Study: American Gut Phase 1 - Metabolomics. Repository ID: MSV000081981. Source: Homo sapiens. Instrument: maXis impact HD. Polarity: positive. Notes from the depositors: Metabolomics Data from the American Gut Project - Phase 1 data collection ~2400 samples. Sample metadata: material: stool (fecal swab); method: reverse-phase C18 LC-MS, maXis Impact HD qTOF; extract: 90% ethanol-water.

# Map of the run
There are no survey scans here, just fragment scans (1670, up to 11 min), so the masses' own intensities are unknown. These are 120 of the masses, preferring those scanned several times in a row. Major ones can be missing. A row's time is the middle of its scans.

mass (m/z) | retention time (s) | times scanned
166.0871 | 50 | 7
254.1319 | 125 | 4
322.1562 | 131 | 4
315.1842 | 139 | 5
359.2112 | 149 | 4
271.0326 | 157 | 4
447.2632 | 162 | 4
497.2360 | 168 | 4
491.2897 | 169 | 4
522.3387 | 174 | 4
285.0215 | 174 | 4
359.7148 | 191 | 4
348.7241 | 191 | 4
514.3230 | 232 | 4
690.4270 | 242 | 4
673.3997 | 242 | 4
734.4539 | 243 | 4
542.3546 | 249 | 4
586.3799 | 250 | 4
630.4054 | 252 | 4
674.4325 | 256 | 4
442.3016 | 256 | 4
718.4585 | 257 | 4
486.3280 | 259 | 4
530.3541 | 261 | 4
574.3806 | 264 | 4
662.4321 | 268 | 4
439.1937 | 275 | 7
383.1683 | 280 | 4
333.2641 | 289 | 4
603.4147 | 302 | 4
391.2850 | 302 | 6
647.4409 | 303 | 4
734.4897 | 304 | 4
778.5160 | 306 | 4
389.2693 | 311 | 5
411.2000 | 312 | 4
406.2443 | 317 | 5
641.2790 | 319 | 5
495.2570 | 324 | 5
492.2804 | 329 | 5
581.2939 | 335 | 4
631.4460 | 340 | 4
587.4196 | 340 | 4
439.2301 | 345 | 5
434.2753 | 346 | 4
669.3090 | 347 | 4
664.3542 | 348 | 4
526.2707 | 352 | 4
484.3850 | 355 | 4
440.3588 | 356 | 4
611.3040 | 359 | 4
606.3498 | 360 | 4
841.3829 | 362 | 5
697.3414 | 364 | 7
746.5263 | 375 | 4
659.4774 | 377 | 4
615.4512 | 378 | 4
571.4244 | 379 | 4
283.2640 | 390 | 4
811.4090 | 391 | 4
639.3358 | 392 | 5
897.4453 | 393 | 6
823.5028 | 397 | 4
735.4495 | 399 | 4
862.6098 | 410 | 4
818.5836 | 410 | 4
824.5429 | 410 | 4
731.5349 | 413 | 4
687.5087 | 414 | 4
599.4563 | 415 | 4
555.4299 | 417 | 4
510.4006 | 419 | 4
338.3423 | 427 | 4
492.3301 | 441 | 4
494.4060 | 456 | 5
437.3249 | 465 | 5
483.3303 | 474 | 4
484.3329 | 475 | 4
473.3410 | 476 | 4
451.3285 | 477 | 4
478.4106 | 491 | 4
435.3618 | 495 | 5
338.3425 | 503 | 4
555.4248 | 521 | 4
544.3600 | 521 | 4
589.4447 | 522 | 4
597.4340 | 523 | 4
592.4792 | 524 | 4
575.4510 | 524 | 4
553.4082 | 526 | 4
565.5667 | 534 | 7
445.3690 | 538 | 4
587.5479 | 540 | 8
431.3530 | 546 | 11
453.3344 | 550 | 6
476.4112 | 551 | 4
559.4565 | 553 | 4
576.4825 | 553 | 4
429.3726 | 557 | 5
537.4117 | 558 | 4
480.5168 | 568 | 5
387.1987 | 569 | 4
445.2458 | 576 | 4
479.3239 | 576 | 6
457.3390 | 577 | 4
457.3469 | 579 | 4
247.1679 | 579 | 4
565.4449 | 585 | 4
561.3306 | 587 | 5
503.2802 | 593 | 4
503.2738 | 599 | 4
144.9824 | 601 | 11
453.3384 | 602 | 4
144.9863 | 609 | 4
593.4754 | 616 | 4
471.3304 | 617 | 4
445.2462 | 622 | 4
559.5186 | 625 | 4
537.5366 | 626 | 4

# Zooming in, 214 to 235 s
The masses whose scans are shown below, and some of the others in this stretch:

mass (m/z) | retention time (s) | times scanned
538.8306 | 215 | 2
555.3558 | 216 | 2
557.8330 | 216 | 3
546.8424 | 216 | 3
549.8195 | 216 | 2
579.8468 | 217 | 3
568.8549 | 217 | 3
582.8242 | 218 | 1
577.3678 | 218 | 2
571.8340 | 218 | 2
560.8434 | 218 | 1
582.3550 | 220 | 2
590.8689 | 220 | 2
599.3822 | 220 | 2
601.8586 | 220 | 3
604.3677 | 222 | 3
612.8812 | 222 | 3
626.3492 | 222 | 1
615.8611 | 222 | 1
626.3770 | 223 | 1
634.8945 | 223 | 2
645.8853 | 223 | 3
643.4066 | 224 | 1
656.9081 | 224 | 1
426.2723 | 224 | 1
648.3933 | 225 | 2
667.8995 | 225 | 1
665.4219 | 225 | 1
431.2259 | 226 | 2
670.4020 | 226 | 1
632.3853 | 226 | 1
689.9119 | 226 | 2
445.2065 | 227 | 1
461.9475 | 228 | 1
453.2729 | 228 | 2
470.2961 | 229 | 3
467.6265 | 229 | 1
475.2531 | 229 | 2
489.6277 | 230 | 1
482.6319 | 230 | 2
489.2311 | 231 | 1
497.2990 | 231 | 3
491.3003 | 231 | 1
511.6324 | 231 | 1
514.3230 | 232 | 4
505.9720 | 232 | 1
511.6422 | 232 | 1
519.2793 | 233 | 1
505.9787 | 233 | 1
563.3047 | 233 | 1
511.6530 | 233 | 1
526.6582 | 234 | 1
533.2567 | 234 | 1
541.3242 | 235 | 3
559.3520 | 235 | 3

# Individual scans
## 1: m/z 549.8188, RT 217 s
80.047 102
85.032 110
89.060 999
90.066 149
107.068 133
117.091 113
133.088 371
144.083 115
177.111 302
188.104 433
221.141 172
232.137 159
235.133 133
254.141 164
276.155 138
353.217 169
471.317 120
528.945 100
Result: By mass alone: 117.091 C6H13O2+, 89.060 C4H9O2+. No formula scored well. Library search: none.

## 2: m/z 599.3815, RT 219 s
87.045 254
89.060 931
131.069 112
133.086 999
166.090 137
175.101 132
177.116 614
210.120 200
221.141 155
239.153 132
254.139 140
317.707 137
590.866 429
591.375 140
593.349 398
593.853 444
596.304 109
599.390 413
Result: By mass alone: 89.060 C4H9O2+. No formula scored well. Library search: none.

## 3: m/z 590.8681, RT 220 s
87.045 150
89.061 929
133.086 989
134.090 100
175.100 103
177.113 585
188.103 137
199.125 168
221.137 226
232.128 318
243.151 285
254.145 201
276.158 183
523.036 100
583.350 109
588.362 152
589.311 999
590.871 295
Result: No formula scored well. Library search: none.

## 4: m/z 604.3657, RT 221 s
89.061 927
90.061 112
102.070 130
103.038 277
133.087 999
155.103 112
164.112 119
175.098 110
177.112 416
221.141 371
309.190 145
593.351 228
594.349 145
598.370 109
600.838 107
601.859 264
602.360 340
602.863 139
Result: Ion formula C30H54NO11+; adduct and structure open. A better scan would help confirm this.

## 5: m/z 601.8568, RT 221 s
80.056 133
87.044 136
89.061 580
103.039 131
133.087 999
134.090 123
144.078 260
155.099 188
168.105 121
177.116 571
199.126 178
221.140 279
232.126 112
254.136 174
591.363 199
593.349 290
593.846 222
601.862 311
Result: By mass alone: 103.039 C4H7O3+, 87.044 C4H7O2+. No formula scored well. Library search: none.

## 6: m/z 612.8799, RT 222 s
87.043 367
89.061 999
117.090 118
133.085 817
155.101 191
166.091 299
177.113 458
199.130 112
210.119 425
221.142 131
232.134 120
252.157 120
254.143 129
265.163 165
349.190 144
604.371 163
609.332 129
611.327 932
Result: By mass alone: 87.043 C4H7O2+. No formula scored well. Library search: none.

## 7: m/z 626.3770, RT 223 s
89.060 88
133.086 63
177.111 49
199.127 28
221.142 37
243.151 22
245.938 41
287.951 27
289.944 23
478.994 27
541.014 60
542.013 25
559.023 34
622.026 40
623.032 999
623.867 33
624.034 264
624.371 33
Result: By mass alone: 89.060 C4H9O2+. No formula scored well. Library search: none.

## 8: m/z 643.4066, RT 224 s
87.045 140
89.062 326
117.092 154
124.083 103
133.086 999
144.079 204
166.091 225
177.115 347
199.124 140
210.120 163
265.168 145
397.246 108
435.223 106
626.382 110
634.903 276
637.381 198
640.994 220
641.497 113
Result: Tentative composition C34H59O11+. A better scan would help confirm this.

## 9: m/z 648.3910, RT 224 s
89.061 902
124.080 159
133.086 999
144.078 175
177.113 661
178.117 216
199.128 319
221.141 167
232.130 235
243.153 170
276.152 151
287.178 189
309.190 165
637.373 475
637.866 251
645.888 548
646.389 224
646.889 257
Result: Tentative composition C32H58NO12+. A better scan would help confirm this.

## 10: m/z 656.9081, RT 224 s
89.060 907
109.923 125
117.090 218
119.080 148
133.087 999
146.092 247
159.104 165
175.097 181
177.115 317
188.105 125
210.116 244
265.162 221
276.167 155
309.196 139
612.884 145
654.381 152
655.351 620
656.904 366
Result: By mass alone: 146.092 C5H12N3O2+, 119.080 C4H11N2O2+, 89.060 C4H9O2+. No formula scored well. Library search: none.

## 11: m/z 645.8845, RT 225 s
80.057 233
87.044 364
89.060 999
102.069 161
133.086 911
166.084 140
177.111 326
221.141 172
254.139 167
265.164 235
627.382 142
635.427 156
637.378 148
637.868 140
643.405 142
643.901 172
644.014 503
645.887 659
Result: By mass alone: 89.060 C4H9O2+, 87.044 C4H7O2+. No formula scored well. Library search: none.

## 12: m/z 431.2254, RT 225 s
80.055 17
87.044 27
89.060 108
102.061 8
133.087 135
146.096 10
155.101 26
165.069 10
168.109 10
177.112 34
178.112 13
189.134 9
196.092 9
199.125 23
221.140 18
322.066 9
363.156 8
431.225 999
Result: Tentative composition C19H36NaO9+. This ion alone may not settle the call. Estimated probability 0.67.
Peaks: 431.225 C19H36NaO9+ (precursor); 177.112 C8H17O4+; 165.069 C13H9+; 89.060 C4H9O2+; 87.044 C4H7O2+

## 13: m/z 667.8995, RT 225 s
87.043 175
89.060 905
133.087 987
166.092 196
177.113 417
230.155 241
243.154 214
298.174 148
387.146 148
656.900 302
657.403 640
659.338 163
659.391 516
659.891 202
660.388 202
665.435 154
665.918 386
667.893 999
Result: By mass alone: 89.060 C4H9O2+, 87.043 C4H7O2+. No formula scored well. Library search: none.

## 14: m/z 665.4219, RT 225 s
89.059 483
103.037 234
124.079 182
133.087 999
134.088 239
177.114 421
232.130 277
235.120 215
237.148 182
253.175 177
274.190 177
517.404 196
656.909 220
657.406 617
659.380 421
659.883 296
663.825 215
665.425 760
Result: Tentative composition C32H66KO11+. A better scan would help confirm this. Some main peaks are unassigned, so the spectrum may be mixed.

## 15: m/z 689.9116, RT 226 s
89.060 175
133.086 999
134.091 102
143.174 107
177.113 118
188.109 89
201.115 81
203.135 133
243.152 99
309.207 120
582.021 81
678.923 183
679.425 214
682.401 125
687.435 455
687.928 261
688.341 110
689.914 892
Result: By mass alone: 89.060 C4H9O2+. No formula scored well. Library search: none.

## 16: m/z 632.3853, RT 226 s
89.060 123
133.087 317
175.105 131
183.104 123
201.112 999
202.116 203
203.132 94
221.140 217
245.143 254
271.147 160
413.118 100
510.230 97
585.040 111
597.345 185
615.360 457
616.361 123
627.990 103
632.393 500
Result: Losses from the precursor: NH3 to 615.360, H2O + NH3 to 597.345. By mass alone: 89.060 C4H9O2+. No formula scored well. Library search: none.

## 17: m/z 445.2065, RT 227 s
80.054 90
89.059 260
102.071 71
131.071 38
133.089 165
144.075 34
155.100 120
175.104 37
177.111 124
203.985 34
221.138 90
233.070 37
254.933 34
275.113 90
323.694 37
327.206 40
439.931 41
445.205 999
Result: By mass alone: 131.071 C6H11O3+, 89.059 C4H9O2+. No formula scored well. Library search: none.

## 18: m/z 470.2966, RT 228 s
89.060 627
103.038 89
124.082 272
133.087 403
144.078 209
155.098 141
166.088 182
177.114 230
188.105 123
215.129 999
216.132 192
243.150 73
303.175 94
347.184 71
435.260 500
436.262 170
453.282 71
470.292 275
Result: Ion formula C21H44NO10+; adduct and structure open. Estimated probability 0.95.
Peaks: 470.292 C21H44NO10+ (precursor); 435.260 C21H39O9+ (loss of H2O + NH3); 215.129 C14H17NO+•; 177.114 C11H15NO+•; 103.038 C4H7O3+; 89.060 C4H9O2+

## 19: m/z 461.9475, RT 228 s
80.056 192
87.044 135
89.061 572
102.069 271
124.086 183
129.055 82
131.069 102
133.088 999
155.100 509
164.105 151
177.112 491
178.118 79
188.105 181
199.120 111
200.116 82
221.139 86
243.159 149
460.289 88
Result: By mass alone: 129.055 C6H9O3+, 124.086 C6H10N3+, 87.044 C4H7O2+. No formula scored well. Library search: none.

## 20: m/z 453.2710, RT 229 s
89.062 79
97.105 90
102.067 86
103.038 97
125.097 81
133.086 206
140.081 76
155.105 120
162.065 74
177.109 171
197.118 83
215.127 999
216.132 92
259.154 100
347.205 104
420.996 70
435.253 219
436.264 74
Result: C21H41O10+; most likely C21H40O10 as [M+H]+. No structure assigned. Estimated probability 0.79.
Peaks: 347.205 C17H31O7+; 259.154 C13H23O5+; 215.127 C11H19O4+; 197.118 C11H17O3+; 155.105 C9H15O2+; 125.097 C8H13O+
Chance of each structure for C21H40O10 [M+H]+: O=C(O)CCCCCCCC(=O)OCCOCCOCCOCCOCCOCCO (in silico) 20%; not listed 80%

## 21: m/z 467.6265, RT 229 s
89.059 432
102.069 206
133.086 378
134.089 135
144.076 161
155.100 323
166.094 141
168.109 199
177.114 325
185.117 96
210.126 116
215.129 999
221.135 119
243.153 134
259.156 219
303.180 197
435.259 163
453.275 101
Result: By mass alone: 144.076 C5H10N3O2+, 89.059 C4H9O2+. No formula scored well. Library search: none.

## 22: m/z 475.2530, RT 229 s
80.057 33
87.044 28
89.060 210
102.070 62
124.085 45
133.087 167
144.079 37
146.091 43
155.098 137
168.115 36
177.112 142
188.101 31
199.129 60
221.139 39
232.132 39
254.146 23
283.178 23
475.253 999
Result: Appears at about the same time as scan 20, and the two masses fit one molecule, C21H40O10, as [M+H]+ there and [M+Na]+ here. Without that clue: By mass alone: 89.060 C4H9O2+, 87.044 C4H7O2+. No formula scored well. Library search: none.

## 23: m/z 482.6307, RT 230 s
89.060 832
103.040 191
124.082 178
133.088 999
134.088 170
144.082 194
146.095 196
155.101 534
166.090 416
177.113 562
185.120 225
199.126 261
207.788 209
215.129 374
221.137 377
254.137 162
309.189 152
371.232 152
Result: By mass alone: 146.095 C10H12N+, 89.060 C4H9O2+. No formula scored well. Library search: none.

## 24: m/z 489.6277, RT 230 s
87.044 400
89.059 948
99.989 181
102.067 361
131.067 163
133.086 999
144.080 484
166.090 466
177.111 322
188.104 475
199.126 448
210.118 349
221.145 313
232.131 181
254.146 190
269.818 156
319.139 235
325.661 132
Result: By mass alone: 144.080 C10H10N+, 89.059 C4H9O2+, 87.044 C4H7O2+. No formula scored well. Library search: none.

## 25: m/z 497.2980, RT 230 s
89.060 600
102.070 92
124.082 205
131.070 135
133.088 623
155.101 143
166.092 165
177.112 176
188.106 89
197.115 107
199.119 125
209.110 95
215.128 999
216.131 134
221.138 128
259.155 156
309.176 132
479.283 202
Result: C23H45O11+; most likely C23H44O11 as [M+H]+. No structure assigned. A better scan would help confirm this. Estimated probability 0.71.
Peaks: 479.283 C23H43O10+ (loss of H2O); 221.138 C10H21O5+; 215.128 C11H19O4+; 177.112 C8H17O4+; 131.070 C6H11O3+; 89.060 C4H9O2+
Chance of each structure for C23H44O11 [M+H]+: O=C(O)CCCCCCCC(=O)OCCOCCOCCOCCOCCOCCOCCO (in silico) 11%; not listed 89%

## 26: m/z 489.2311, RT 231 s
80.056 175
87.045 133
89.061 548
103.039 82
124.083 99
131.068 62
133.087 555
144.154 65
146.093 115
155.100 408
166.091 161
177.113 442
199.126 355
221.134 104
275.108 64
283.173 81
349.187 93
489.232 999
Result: Tentative composition C19H33N6O9+. The call may need more than this one scan.

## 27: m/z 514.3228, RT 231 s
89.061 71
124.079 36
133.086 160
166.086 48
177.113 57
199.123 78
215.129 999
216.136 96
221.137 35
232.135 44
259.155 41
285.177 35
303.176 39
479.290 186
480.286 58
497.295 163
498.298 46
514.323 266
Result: Appears at about the same time as scan 25, and together they fit one molecule, C23H44O11, as [M+H]+ there and [M+NH4]+ here. So this ion is probably C23H48NO11+.
Peaks: 514.323 C23H48NO11+ (precursor); 497.295 C23H45O11+ (loss of NH3); 215.129 C14H17NO+•; 166.086 C9H12NO2+

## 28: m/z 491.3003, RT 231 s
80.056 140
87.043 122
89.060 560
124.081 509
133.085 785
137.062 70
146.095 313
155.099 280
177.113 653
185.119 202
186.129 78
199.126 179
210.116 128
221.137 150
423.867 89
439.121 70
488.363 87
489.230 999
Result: By mass alone: 89.060 C4H9O2+, 87.043 C4H7O2+. No formula scored well. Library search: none.

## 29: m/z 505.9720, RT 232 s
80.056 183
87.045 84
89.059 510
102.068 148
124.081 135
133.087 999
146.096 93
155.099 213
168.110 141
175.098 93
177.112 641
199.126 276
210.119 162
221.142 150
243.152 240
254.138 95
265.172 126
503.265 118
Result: By mass alone: 146.096 C10H12N+, 89.059 C4H9O2+. No formula scored well. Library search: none.

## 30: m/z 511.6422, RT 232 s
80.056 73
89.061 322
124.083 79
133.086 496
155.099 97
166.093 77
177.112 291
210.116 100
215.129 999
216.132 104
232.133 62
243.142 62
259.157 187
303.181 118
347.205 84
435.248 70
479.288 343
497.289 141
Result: By mass alone: 89.061 C4H9O2+. No formula scored well. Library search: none.

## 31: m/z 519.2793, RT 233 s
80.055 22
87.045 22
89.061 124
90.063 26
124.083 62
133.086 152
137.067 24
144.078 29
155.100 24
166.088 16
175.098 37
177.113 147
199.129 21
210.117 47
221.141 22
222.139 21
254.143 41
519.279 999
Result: Appears at about the same time as scan 25, and the two masses fit one molecule, C23H44O11, as [M+H]+ there and [M+Na]+ here. From this scan alone: Tentative composition C25H43O11+. A better scan would help confirm this.

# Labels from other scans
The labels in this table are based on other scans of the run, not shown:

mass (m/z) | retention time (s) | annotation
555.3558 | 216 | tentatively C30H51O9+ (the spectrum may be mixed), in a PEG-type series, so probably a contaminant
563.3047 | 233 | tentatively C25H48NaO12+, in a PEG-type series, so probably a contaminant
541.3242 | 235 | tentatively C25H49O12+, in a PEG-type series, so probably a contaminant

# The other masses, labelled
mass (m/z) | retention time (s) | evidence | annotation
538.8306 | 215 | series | probably a PEG-type polymer or detergent, one of a series with steps of C2H4O
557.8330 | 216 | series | probably a PEG-type polymer or detergent, one of a series with steps of C2H4O
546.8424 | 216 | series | probably a PEG-type polymer or detergent, one of a series with steps of C2H4O
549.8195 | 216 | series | probably a PEG-type polymer or detergent, one of a series with steps of C2H4O
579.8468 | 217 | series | probably a PEG-type polymer or detergent, one of a series with steps of C2H4O
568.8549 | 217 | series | probably a PEG-type polymer or detergent, one of a series with steps of C2H4O
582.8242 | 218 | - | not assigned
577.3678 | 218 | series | probably a PEG-type polymer or detergent, one of a series with steps of C2H4O
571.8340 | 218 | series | probably a PEG-type polymer or detergent, one of a series with steps of C2H4O
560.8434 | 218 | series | probably a PEG-type polymer or detergent, one of a series with steps of C2H4O
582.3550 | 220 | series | probably a PEG-type polymer or detergent, one of a series with steps of C2H4O
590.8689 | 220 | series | probably a PEG-type polymer or detergent, one of a series with steps of C2H4O
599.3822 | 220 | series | probably a PEG-type polymer or detergent, one of a series with steps of C2H4O
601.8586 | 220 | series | probably a PEG-type polymer or detergent, one of a series with steps of C2H4O
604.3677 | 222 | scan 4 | probably C30H54NO11+, in a PEG-type series, so probably a contaminant
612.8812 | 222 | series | probably a PEG-type polymer or detergent, one of a series with steps of C2H4O
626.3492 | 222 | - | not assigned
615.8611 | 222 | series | probably a PEG-type polymer or detergent, one of a series with steps of C2H4O
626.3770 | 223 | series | probably a PEG-type polymer or detergent, one of a series with steps of C2H4O
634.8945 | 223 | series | probably a PEG-type polymer or detergent, one of a series with steps of C2H4O
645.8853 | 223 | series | probably a PEG-type polymer or detergent, one of a series with steps of C2H4O
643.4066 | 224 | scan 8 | tentatively C34H59O11+, in a PEG-type series, so probably a contaminant
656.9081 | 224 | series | probably a PEG-type polymer or detergent, one of a series with steps of C2H4O
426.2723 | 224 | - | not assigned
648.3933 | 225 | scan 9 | tentatively C32H58NO12+, in a PEG-type series, so probably a contaminant
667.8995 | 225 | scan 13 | not assigned
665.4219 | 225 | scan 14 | tentatively C32H66KO11+ (the spectrum may be mixed)
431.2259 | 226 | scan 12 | tentatively C19H36NaO9+, in a PEG-type series, so probably a contaminant
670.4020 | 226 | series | probably a PEG-type polymer or detergent, one of a series with steps of C2H4O
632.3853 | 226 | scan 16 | not assigned
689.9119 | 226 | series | probably a PEG-type polymer or detergent, one of a series with steps of C2H4O
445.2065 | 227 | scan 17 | not assigned
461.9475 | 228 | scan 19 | not assigned
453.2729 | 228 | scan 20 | probably C21H40O10 [M+H]+, in a PEG-type series, so probably a contaminant
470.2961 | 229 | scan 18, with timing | probably [M+NH4]+ of the molecule that gives 453.2729 (C21H40O10), in a PEG-type series, so probably a contaminant
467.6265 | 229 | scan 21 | not assigned
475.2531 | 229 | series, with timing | probably [M+Na]+ of the molecule that gives 453.2729 (C21H40O10), in a PEG-type series, so probably a contaminant
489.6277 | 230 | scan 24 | not assigned
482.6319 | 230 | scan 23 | not assigned
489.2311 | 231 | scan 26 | tentatively C19H33N6O9+
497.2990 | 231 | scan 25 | probably C23H44O11 [M+H]+, in a PEG-type series, so probably a contaminant
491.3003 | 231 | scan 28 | not assigned
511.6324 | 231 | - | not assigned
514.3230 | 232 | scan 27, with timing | probably [M+NH4]+ of the molecule that gives 497.2990 (C23H44O11), in a PEG-type series, so probably a contaminant
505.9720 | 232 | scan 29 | not assigned
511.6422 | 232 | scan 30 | not assigned
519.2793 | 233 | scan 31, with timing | tentatively C25H43O11+, though it may just be [M+Na]+ of the molecule that gives 497.2990 (C23H44O11)
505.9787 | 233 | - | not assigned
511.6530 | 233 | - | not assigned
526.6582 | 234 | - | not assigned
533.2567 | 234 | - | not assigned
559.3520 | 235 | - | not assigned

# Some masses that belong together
- At 228 s, 3 masses probably come from one molecule, C21H40O10, in a PEG-type series, so probably a contaminant: 453.2729 [M+H]+, 475.2531 [M+Na]+ and 470.2961 [M+NH4]+.
- At 231 s, 2 masses probably come from one molecule, C23H44O11, in a PEG-type series, so probably a contaminant: 497.2990 [M+H]+ and 514.3230 [M+NH4]+.